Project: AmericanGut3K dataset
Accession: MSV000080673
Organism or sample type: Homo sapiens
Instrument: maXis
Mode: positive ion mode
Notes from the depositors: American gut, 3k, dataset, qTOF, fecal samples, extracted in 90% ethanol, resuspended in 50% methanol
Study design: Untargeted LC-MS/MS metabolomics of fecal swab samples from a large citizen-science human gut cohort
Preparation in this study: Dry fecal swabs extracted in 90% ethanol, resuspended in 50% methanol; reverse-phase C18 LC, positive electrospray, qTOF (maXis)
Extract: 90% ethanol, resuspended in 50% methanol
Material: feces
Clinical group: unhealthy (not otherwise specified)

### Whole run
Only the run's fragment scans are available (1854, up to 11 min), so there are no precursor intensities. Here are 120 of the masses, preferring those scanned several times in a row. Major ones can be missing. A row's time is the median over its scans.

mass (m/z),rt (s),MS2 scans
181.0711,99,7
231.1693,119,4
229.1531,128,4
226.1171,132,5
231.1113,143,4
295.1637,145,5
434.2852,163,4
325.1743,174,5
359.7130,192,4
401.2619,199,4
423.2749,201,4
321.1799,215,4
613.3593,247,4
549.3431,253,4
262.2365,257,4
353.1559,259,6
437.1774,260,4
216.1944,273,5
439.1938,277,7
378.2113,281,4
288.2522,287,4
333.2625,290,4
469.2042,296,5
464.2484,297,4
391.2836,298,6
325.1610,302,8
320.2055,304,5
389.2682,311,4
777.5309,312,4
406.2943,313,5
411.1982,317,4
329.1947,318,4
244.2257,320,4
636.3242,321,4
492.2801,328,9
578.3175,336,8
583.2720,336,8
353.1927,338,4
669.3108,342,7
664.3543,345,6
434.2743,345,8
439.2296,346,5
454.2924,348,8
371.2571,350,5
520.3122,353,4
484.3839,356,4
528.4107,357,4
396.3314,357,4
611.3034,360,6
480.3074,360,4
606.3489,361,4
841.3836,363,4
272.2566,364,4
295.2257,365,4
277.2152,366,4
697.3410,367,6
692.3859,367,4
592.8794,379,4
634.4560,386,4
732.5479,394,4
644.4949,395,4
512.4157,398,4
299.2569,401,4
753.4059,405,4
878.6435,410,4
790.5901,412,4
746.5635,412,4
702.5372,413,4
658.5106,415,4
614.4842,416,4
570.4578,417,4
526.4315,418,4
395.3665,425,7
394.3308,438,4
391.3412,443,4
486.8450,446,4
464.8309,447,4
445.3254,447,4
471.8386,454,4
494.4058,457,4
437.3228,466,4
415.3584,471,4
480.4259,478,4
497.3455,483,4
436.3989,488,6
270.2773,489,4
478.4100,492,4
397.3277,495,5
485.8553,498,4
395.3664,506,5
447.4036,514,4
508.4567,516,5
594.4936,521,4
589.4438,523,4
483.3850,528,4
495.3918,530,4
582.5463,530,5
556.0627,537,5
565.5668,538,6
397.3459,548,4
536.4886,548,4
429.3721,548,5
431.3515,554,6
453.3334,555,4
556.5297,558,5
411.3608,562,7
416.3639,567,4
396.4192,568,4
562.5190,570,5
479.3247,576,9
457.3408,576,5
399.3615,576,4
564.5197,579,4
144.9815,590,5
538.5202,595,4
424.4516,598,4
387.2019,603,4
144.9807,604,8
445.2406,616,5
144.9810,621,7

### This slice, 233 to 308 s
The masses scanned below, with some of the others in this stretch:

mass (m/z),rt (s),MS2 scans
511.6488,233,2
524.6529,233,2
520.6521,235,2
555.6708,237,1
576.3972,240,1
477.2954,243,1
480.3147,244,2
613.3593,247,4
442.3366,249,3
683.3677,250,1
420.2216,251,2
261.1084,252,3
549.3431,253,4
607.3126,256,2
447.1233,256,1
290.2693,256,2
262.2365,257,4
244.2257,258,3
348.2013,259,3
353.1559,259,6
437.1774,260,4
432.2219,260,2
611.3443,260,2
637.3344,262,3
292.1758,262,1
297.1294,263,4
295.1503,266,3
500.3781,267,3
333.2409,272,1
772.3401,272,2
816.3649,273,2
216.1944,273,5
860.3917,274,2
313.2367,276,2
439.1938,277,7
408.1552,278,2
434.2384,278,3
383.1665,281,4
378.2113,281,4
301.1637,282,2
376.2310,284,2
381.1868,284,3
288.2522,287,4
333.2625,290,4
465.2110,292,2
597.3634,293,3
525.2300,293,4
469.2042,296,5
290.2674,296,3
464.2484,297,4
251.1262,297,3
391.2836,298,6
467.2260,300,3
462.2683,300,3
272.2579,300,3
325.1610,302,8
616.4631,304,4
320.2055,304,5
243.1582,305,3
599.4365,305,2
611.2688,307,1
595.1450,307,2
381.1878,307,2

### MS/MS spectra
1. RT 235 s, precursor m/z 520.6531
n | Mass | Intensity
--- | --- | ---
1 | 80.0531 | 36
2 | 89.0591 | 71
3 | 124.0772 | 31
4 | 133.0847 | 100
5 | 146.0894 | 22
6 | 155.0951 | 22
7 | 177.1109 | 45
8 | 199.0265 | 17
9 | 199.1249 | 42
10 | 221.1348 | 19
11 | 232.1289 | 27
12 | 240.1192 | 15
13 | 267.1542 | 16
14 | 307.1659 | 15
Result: Small ions: 89.0591 C4H9O2+.

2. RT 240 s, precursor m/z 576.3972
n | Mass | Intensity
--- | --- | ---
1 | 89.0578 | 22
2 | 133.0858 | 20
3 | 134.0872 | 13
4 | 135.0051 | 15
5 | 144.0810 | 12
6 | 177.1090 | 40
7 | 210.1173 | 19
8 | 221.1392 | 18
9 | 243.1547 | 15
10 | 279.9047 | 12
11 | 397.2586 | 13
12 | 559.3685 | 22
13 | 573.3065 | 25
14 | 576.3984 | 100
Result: Neutral losses: NH3 to 559.3685. Small ions: 133.0858 C6H13O3+.

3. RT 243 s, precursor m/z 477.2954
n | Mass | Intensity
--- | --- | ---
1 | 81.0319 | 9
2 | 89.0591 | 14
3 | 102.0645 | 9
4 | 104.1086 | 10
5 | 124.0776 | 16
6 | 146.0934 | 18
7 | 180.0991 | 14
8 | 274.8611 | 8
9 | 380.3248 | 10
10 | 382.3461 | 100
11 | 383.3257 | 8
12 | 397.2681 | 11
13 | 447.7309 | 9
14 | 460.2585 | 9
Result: Small ions: 102.0645 C3H8N3O+, 89.0591 C4H9O2+.

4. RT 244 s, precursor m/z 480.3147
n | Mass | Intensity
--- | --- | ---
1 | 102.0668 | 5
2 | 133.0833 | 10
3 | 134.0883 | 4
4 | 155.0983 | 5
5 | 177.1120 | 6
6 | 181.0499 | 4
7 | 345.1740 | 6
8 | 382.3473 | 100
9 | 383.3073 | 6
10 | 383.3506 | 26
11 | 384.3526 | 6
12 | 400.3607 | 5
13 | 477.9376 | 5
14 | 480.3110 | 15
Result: Tentative composition C27H46NO4S+. A better scan would help confirm this.

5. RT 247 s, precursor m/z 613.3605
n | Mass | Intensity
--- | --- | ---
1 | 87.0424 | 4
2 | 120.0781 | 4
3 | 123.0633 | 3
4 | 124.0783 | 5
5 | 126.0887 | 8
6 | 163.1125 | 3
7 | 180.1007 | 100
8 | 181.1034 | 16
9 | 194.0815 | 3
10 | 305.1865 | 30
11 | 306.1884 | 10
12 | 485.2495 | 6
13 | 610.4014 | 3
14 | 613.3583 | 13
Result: Tentative composition C33H49N4O7+. Estimated probability 0.70.
Annotated peaks:
  180.1007 C10H14NO2+
  485.2495 C28H37O7+ loss of C5H12N4
  613.3583 C33H49N4O7+ precursor

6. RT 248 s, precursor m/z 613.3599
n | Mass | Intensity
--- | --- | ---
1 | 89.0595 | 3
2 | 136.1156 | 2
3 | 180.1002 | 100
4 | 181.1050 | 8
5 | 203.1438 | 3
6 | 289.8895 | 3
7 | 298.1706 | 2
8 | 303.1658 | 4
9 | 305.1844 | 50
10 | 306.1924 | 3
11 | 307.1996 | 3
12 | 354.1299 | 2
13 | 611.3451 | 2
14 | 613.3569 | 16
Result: Tentative composition C33H49N4O7+. Estimated probability 0.70.
Annotated peaks:
  180.1002 C10H14NO2+
  305.1844 C17H25N2O3+
  613.3569 C33H49N4O7+ precursor

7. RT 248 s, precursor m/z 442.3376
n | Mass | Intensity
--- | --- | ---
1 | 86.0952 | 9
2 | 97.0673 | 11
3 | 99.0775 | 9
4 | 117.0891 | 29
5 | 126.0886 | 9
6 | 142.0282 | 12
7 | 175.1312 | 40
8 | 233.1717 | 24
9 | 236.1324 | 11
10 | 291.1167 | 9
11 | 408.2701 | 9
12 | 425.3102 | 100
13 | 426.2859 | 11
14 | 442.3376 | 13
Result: [M+NH4]+ of C21H44O8; a weak lead is PPG (7), CC(O)COC(C)COC(C)COC(C)COC(C)COC(C)COC(C)CO or something close to it. A better scan would help confirm this. Estimated probability 0.68.
Ranked candidates for C21H44O8 [M+NH4]+:
  PPG (7), CC(O)COC(C)COC(C)COC(C)COC(C)COC(C)COC(C)CO 0.32
  something else 0.68
Annotated peaks:
  117.0891 C6H13O2+
  175.1312 C9H19O3+
  233.1717 C12H25O4+
  425.3102 C21H45O8+ loss of NH3
  442.3376 C21H48NO8+ precursor

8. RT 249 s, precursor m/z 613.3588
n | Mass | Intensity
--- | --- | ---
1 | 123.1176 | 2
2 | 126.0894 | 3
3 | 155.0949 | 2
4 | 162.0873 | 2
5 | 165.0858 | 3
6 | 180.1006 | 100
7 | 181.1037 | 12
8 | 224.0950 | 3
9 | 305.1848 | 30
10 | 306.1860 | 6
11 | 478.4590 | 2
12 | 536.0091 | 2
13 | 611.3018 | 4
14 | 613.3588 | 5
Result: Tentative composition C33H49N4O7+. Estimated probability 0.70.
Annotated peaks:
  180.1006 C10H14NO2+
  305.1848 C17H25N2O3+
  613.3588 C33H49N4O7+ precursor

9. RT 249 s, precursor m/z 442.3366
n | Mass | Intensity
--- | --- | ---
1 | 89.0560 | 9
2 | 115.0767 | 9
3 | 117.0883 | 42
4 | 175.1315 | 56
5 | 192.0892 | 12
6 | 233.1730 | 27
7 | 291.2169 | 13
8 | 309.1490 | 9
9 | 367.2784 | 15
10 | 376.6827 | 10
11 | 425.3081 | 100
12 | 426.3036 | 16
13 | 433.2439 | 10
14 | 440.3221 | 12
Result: [M+NH4]+ of C21H44O8; a weak lead is PPG (7), CC(O)COC(C)COC(C)COC(C)COC(C)COC(C)COC(C)CO or something close to it. A better scan would help confirm this. Estimated probability 0.69.
Ranked candidates for C21H44O8 [M+NH4]+:
  PPG (7), CC(O)COC(C)COC(C)COC(C)COC(C)COC(C)COC(C)CO 0.32
  something else 0.68
Annotated peaks:
  175.1315 C9H19O3+
  233.1730 C12H25O4+
  425.3081 C21H45O8+ loss of NH3
  426.3036 C20H44NO8+ loss of CH4

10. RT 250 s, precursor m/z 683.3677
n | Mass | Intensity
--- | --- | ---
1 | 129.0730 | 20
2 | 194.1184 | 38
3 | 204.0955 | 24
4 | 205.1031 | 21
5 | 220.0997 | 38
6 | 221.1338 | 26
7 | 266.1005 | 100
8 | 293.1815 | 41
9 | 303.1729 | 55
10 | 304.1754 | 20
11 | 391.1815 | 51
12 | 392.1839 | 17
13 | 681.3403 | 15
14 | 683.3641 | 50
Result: No confident match or formula.

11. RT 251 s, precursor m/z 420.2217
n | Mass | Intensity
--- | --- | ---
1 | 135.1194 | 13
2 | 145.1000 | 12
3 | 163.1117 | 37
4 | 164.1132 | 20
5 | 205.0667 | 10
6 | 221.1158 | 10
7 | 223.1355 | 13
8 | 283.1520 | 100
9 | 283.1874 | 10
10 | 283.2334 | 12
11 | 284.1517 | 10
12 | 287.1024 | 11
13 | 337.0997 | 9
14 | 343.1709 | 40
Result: Likely formula C19H30O9 ([M+NH4]+, ion C19H34NO9+). A better scan would help confirm this. Estimated probability 0.75.
Annotated peaks:
  145.1000 C11H13+
  163.1117 C11H15O+
  221.1158 C13H17O3+
  223.1355 C16H17N+•
  283.1520 C15H23O5+ loss of C4H11NO4
  283.1874 C16H27O4+ loss of C3H7NO5
  343.1709 C17H27O7+ loss of C2H7NO2

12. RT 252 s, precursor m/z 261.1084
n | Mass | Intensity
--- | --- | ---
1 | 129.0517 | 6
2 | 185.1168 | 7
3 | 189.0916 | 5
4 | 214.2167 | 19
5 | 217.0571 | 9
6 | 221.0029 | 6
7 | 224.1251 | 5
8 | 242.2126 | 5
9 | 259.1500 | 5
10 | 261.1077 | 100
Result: The ion is C13H18NaO4+. Another ion of the same compound would help confirm this.

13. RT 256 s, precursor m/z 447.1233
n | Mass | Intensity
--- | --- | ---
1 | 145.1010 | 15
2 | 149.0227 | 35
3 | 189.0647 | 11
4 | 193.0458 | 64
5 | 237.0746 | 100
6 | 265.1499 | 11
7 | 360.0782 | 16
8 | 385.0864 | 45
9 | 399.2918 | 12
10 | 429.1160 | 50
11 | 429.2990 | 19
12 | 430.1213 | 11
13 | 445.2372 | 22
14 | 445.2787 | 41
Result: Tentative composition C20H24NaO10+. Estimated probability 0.58.
Annotated peaks:
  145.1010 C11H13+
  149.0227 C8H5O3+
  193.0458 C8H10NaO4+
  237.0746 C12H13O5+
  360.0782 C16H17NaO8+•
  385.0864 C18H18NaO8+ loss of C2H6O2

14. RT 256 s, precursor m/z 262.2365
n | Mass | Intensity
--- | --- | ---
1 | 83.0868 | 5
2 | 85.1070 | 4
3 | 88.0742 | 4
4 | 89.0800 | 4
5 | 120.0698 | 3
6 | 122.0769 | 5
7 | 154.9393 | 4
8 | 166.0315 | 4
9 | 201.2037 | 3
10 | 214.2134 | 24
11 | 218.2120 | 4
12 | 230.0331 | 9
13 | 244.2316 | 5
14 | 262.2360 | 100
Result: Tentative composition C14H32NO3+.

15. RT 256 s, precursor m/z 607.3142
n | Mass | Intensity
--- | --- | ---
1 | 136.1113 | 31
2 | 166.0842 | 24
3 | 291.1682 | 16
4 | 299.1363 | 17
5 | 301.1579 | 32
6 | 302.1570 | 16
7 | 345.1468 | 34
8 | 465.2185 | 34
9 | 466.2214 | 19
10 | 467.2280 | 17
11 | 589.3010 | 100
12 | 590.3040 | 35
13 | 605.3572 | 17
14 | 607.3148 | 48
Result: Tentative composition C38H43N2O5+. Estimated probability 0.60.
Ranked candidates for C38H42N2O5 [M+H]+:
  CC1CC(C)(C)Nc2ccc3c(c21)C=CC1=C(CC(CC(=O)O)C(=O)O)c2ccc4c5c(ccc4c2OC13)NC(C)(C)CC5C 0.19
  CC1CC(C)(C)N=C2C=CC3C(=C21)C=CC1=C(CC(CC(=O)O)C(=O)O)c2ccc4c5c(ccc4c2OC13)NC(C)(C)CC5C 0.15
  something else 0.66
Annotated peaks:
  136.1113 C9H14N+
  166.0842 C9H12NO2+
  291.1682 C16H23N2O3+
  299.1363 C17H19N2O3+
  301.1579 C22H21O+
  345.1468 C23H21O3+
  465.2185 C35H29O+
  466.2214 C30H30N2O3+•
  467.2280 C30H31N2O3+ loss of C8H12O2
  589.3010 C38H41N2O4+ loss of H2O
  607.3148 C38H43N2O5+ precursor

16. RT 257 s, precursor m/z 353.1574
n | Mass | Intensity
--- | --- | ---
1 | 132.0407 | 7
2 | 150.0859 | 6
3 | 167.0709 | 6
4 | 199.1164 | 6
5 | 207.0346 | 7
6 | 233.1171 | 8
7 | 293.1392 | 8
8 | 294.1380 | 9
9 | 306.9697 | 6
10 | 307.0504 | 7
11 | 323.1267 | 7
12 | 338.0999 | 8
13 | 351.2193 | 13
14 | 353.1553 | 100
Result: Tentative composition C16H26NaO7+. A better scan would help confirm this.

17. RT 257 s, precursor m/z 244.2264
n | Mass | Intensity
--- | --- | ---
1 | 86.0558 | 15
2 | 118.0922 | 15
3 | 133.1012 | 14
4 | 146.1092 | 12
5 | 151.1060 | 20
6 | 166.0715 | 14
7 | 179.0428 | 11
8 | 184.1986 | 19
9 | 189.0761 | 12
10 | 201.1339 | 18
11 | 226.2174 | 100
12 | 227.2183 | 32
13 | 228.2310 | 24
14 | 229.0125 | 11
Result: The ion is C14H30NO2+.

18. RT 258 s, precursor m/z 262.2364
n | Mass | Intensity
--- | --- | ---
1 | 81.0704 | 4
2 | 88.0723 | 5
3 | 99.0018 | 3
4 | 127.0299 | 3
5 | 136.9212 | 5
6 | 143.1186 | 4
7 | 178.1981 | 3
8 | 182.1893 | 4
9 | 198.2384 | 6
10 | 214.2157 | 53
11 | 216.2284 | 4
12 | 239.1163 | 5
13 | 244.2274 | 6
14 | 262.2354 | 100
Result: Likely formula C14H31NO3 ([M+H]+, ion C14H32NO3+). Estimated probability 0.72.
Ranked candidates for C14H31NO3 [M+H]+:
  N,N-bis(2-hydroxyethyl)decan-1-amine oxide, CCCCCCCCCC[N+]([O-])(CCO)CCO 0.26
  N,N-bis(hydroxymethyl)dodecan-1-amine oxide, CCCCCCCCCCCC[N+]([O-])(CO)CO 0.05
  2-ethyl-N,N-bis(2-hydroxyethyl)octan-1-amine oxide, CCCCCCC(CC)C[N+]([O-])(CCO)CCO 0.04
  something else 0.65
Annotated peaks:
  81.0704 C6H9+
  182.1893 C12H24N+
  214.2157 C13H28NO+ loss of CH4O2
  262.2354 C14H32NO3+ precursor

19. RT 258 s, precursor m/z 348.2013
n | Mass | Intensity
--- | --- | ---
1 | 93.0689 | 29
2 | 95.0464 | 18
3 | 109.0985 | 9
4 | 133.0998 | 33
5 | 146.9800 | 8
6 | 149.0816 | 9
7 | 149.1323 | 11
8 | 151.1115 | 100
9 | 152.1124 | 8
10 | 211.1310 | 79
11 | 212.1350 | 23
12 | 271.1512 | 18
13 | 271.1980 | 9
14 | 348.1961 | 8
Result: Tentative composition C16H30NO7+. A better scan would help confirm this. Estimated probability 0.81.
Ranked candidates for C16H26O7 [M+NH4]+:
  Picrocrocin, CC1=C(C=O)C(C)(C)CC(OC2OC(CO)C(O)C(O)C2O)C1 0.07
  CCCC1(CCOC(C)=O)CC(OC(C)=O)C(COC(C)=O)O1 0.05
  Iridodial glucoside, CC1=COC(OC2OC(CO)C(O)C(O)C2O)C2C(C)CCC12 0.04
  CCC1OC(COC(C)=O)C(OC(C)=O)C(CC)C1OC(C)=O 0.03
  something else 0.81
Annotated peaks:
  93.0689 C7H9+
  133.0998 C10H13+
  149.1323 C11H17+ loss of C5H13NO7
  151.1115 C10H15O+ loss of C6H15NO6
  211.1310 C12H19O3+ loss of C4H11NO4
  271.1512 C14H23O5+ loss of C2H7NO2
  348.1961 C16H30NO7+ precursor

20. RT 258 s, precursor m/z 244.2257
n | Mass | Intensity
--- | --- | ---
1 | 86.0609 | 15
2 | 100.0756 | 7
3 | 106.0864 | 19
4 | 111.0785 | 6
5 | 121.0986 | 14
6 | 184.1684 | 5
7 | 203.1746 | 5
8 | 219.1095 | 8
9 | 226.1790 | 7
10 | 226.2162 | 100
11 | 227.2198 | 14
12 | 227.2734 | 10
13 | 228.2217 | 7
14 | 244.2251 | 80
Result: The ion is C14H30NO2+. A better scan would help confirm this. Estimated probability 0.93.
Ranked candidates for C14H29NO2 [M+H]+:
  3-dehydrotetradecasphinganine, CCCCCCCCCCCC(=O)C(N)CO 0.09
  something else 0.91
Annotated peaks:
  100.0756 C5H10NO+ loss of C9H20O
  106.0864 C4H12NO2+ loss of C10H18
  184.1684 C11H22NO+ loss of C3H8O
  226.2162 C14H28NO+ loss of H2O
  244.2251 C14H30NO2+ precursor

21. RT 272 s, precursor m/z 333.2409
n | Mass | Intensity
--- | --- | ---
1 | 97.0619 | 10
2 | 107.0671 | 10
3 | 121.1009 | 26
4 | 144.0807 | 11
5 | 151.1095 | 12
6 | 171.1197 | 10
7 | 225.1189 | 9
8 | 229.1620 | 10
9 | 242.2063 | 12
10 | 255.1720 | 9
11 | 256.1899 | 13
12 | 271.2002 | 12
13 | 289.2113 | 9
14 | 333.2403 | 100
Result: Tentative composition C21H33O3+.

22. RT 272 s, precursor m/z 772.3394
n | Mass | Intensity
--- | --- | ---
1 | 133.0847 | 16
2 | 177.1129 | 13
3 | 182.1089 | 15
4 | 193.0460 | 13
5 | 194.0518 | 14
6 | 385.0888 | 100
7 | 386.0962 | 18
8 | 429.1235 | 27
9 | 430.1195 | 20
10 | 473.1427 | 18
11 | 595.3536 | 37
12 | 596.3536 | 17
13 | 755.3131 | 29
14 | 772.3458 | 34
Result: Neutral losses: NH3 to 755.3131.

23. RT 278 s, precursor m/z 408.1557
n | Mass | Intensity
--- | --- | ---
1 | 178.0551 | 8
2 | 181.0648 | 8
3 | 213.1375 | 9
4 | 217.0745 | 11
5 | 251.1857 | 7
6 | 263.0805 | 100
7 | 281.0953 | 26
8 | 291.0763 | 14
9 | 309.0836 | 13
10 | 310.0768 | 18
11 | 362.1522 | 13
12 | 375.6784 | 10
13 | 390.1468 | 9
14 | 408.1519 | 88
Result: Likely formula C22H21N3O5 ([M+H]+, ion C22H22N3O5+). A better scan would help confirm this. Estimated probability 0.72.
Annotated peaks:
  213.1375 C14H17N2+ loss of C8H5NO5
  217.0745 C15H9N2+ loss of C7H13NO5
  263.0805 C16H11N2O2+ loss of C6H11NO3
  281.0953 C21H13O+
  309.0836 C17H13N2O4+ loss of C5H9NO
  408.1519 C22H22N3O5+ precursor

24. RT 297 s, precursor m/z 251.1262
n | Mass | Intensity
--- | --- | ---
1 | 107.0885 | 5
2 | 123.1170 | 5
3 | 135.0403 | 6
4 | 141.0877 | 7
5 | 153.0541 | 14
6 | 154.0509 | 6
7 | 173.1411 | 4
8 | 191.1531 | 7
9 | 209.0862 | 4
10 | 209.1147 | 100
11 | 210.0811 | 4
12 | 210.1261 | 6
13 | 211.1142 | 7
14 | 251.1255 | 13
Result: Likely formula C14H18O4 ([M+H]+, ion C14H19O4+). Estimated probability 0.72.
Ranked candidates:
  (7-methoxy-2,2-dimethyl-3,4-dihydrochromen-6-yl) acetate, COc1cc2c(cc1OC(C)=O)CCC(C)(C)O2 as [M+H]+ 0.26
  CCCCCc1oc(CCC(=O)O)c(C(=O)O)c1C as [M+H-H2O]+ 0.11
  CC(=O)OC=CC1CC2=C(CC(C)(C)CC2=O)O1 as [M+H]+ 0.04
  something else 0.59
Annotated peaks:
  123.1170 C9H15+ loss of C5H4O4
  153.0541 C8H9O3+ loss of C6H10O
  209.1147 C12H17O3+ loss of C2H2O
  251.1255 C14H19O4+ precursor

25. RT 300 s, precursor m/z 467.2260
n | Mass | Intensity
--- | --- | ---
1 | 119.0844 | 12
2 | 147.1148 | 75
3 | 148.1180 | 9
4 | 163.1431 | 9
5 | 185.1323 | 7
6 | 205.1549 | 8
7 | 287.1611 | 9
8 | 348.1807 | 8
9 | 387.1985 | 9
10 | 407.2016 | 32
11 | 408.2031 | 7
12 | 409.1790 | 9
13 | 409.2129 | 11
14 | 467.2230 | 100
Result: Tentative composition C22H36NaO9+. A better scan would help confirm this. Estimated probability 0.60.
Annotated peaks:
  119.0844 C9H11+
  147.1148 C11H15+
  185.1323 C14H17+
  205.1549 C12H22NaO+
  287.1611 C16H24NaO3+ loss of C6H12O6
  407.2016 C20H32NaO7+ loss of C2H4O2
  409.1790 C19H30NaO8+ loss of C3H6O
  467.2230 C22H36NaO9+ precursor

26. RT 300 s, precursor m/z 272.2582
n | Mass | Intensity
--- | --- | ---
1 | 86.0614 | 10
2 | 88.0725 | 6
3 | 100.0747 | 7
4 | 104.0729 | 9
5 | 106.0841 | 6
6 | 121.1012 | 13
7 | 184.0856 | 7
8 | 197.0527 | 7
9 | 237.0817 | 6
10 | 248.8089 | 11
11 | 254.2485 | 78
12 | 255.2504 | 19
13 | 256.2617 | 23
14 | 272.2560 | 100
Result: The ion is C16H34NO2+.

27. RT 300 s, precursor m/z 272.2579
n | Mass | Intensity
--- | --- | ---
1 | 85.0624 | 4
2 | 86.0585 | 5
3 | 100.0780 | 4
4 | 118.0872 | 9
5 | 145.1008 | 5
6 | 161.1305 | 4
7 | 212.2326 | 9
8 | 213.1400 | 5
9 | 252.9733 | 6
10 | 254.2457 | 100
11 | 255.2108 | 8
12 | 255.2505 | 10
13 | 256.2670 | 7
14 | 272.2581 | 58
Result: The ion is C16H34NO2+. A better scan would help confirm this. Estimated probability 0.96.
Annotated peaks:
  86.0585 C4H8NO+ loss of C12H26O
  254.2457 C16H32NO+ loss of H2O
  272.2581 C16H34NO2+ precursor

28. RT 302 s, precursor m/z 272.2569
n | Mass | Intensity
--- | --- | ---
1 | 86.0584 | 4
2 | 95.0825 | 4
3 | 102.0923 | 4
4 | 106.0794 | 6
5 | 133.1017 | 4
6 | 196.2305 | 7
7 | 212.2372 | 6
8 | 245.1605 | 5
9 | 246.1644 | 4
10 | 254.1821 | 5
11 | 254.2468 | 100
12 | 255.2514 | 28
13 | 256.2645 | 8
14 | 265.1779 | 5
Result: Neutral losses: H2O to 254.2468. Ranked ion formulas (unconfirmed): C16H34NO2+, score 0.71. Top candidate: [M+H]+ of C16H33NO2. If C16H34NO2+: fragment formulas: 254.2468 C16H32NO+, 212.2372 C14H30N+, 86.0584 C4H8NO+.

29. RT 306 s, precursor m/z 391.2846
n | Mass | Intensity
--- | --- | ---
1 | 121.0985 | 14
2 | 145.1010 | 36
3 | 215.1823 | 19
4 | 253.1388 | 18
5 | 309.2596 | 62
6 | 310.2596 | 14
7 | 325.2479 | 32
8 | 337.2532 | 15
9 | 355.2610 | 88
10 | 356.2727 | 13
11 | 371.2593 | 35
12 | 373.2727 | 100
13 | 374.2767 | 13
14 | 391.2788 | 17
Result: The ion is C24H39O4+. A better scan would help confirm this.

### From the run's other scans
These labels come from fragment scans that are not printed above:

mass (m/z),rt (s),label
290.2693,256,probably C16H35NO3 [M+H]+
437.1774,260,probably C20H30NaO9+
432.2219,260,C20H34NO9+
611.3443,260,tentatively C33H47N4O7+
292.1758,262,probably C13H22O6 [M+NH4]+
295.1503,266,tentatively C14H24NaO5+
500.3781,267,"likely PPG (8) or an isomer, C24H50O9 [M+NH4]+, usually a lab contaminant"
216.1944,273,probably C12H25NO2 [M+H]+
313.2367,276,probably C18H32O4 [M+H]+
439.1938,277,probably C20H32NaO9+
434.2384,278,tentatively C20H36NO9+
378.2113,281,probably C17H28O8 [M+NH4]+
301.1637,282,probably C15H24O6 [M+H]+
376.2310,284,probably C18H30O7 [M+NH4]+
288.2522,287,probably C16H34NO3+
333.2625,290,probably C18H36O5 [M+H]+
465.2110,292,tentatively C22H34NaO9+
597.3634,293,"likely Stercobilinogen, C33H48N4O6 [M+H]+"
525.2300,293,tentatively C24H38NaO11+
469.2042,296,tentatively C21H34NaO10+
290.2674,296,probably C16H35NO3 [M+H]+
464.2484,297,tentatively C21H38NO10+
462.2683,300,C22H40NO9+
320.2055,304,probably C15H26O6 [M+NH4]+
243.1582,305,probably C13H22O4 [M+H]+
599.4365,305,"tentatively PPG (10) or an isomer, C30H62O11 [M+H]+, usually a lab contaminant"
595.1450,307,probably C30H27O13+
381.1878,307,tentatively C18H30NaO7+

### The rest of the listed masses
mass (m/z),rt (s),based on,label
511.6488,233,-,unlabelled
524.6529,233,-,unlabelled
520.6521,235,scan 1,unlabelled
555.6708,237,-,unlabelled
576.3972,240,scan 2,unlabelled
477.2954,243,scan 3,unlabelled
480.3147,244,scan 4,tentatively C27H46NO4S+
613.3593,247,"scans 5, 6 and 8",tentatively C33H49N4O7+
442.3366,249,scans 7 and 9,"tentatively PPG (7) or an isomer, C21H44O8 [M+NH4]+, usually a lab contaminant"
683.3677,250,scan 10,unlabelled
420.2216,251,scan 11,probably C19H30O9 [M+NH4]+
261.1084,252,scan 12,probably C13H18NaO4+
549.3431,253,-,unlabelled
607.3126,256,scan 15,tentatively C38H43N2O5+
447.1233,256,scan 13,tentatively C20H24NaO10+
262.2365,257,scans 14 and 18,probably C14H31NO3 [M+H]+
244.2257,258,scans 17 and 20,probably C14H30NO2+
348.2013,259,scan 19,tentatively C16H30NO7+
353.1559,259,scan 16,tentatively C16H26NaO7+
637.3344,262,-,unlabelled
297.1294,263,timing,probably [M+Na]+ of the molecule that gives 292.1758 (C13H22O6)
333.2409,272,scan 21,tentatively C21H33O3+
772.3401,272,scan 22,unlabelled
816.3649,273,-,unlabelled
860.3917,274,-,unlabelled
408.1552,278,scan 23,probably C22H21N3O5 [M+H]+
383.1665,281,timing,probably [M+Na]+ of the molecule that gives 378.2113 (C17H28O8)
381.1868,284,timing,probably [M+Na]+ of the molecule that gives 376.2310 (C18H30O7)
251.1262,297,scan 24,probably C14H18O4 [M+H]+
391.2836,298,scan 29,probably C24H39O4+
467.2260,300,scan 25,tentatively C22H36NaO9+
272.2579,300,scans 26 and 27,probably C16H34NO2+
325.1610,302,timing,probably [M+Na]+ of the molecule that gives 320.2055 (C15H26O6)
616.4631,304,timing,"probably [M+NH4]+ of the molecule that gives 599.4365 (tentatively PPG (10) or an isomer), usually a lab contaminant"
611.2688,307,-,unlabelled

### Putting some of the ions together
- At 262 s, 2 masses probably come from one molecule, C13H22O6: 292.1758 [M+NH4]+ and 297.1294 [M+Na]+.
- At 281 s, 2 masses probably come from one molecule, C17H28O8: 378.2113 [M+NH4]+ and 383.1665 [M+Na]+.
- At 284 s, 2 masses probably come from one molecule, C18H30O7: 376.2310 [M+NH4]+ and 381.1868 [M+Na]+.
- At 304 s, 2 masses probably come from one molecule, C15H26O6: 320.2055 [M+NH4]+ and 325.1610 [M+Na]+.
- At 305 s, 2 masses probably come from one molecule, tentatively PPG (10) or an isomer (C30H62O11), usually a lab contaminant: 599.4365 [M+H]+ and 616.4631 [M+NH4]+.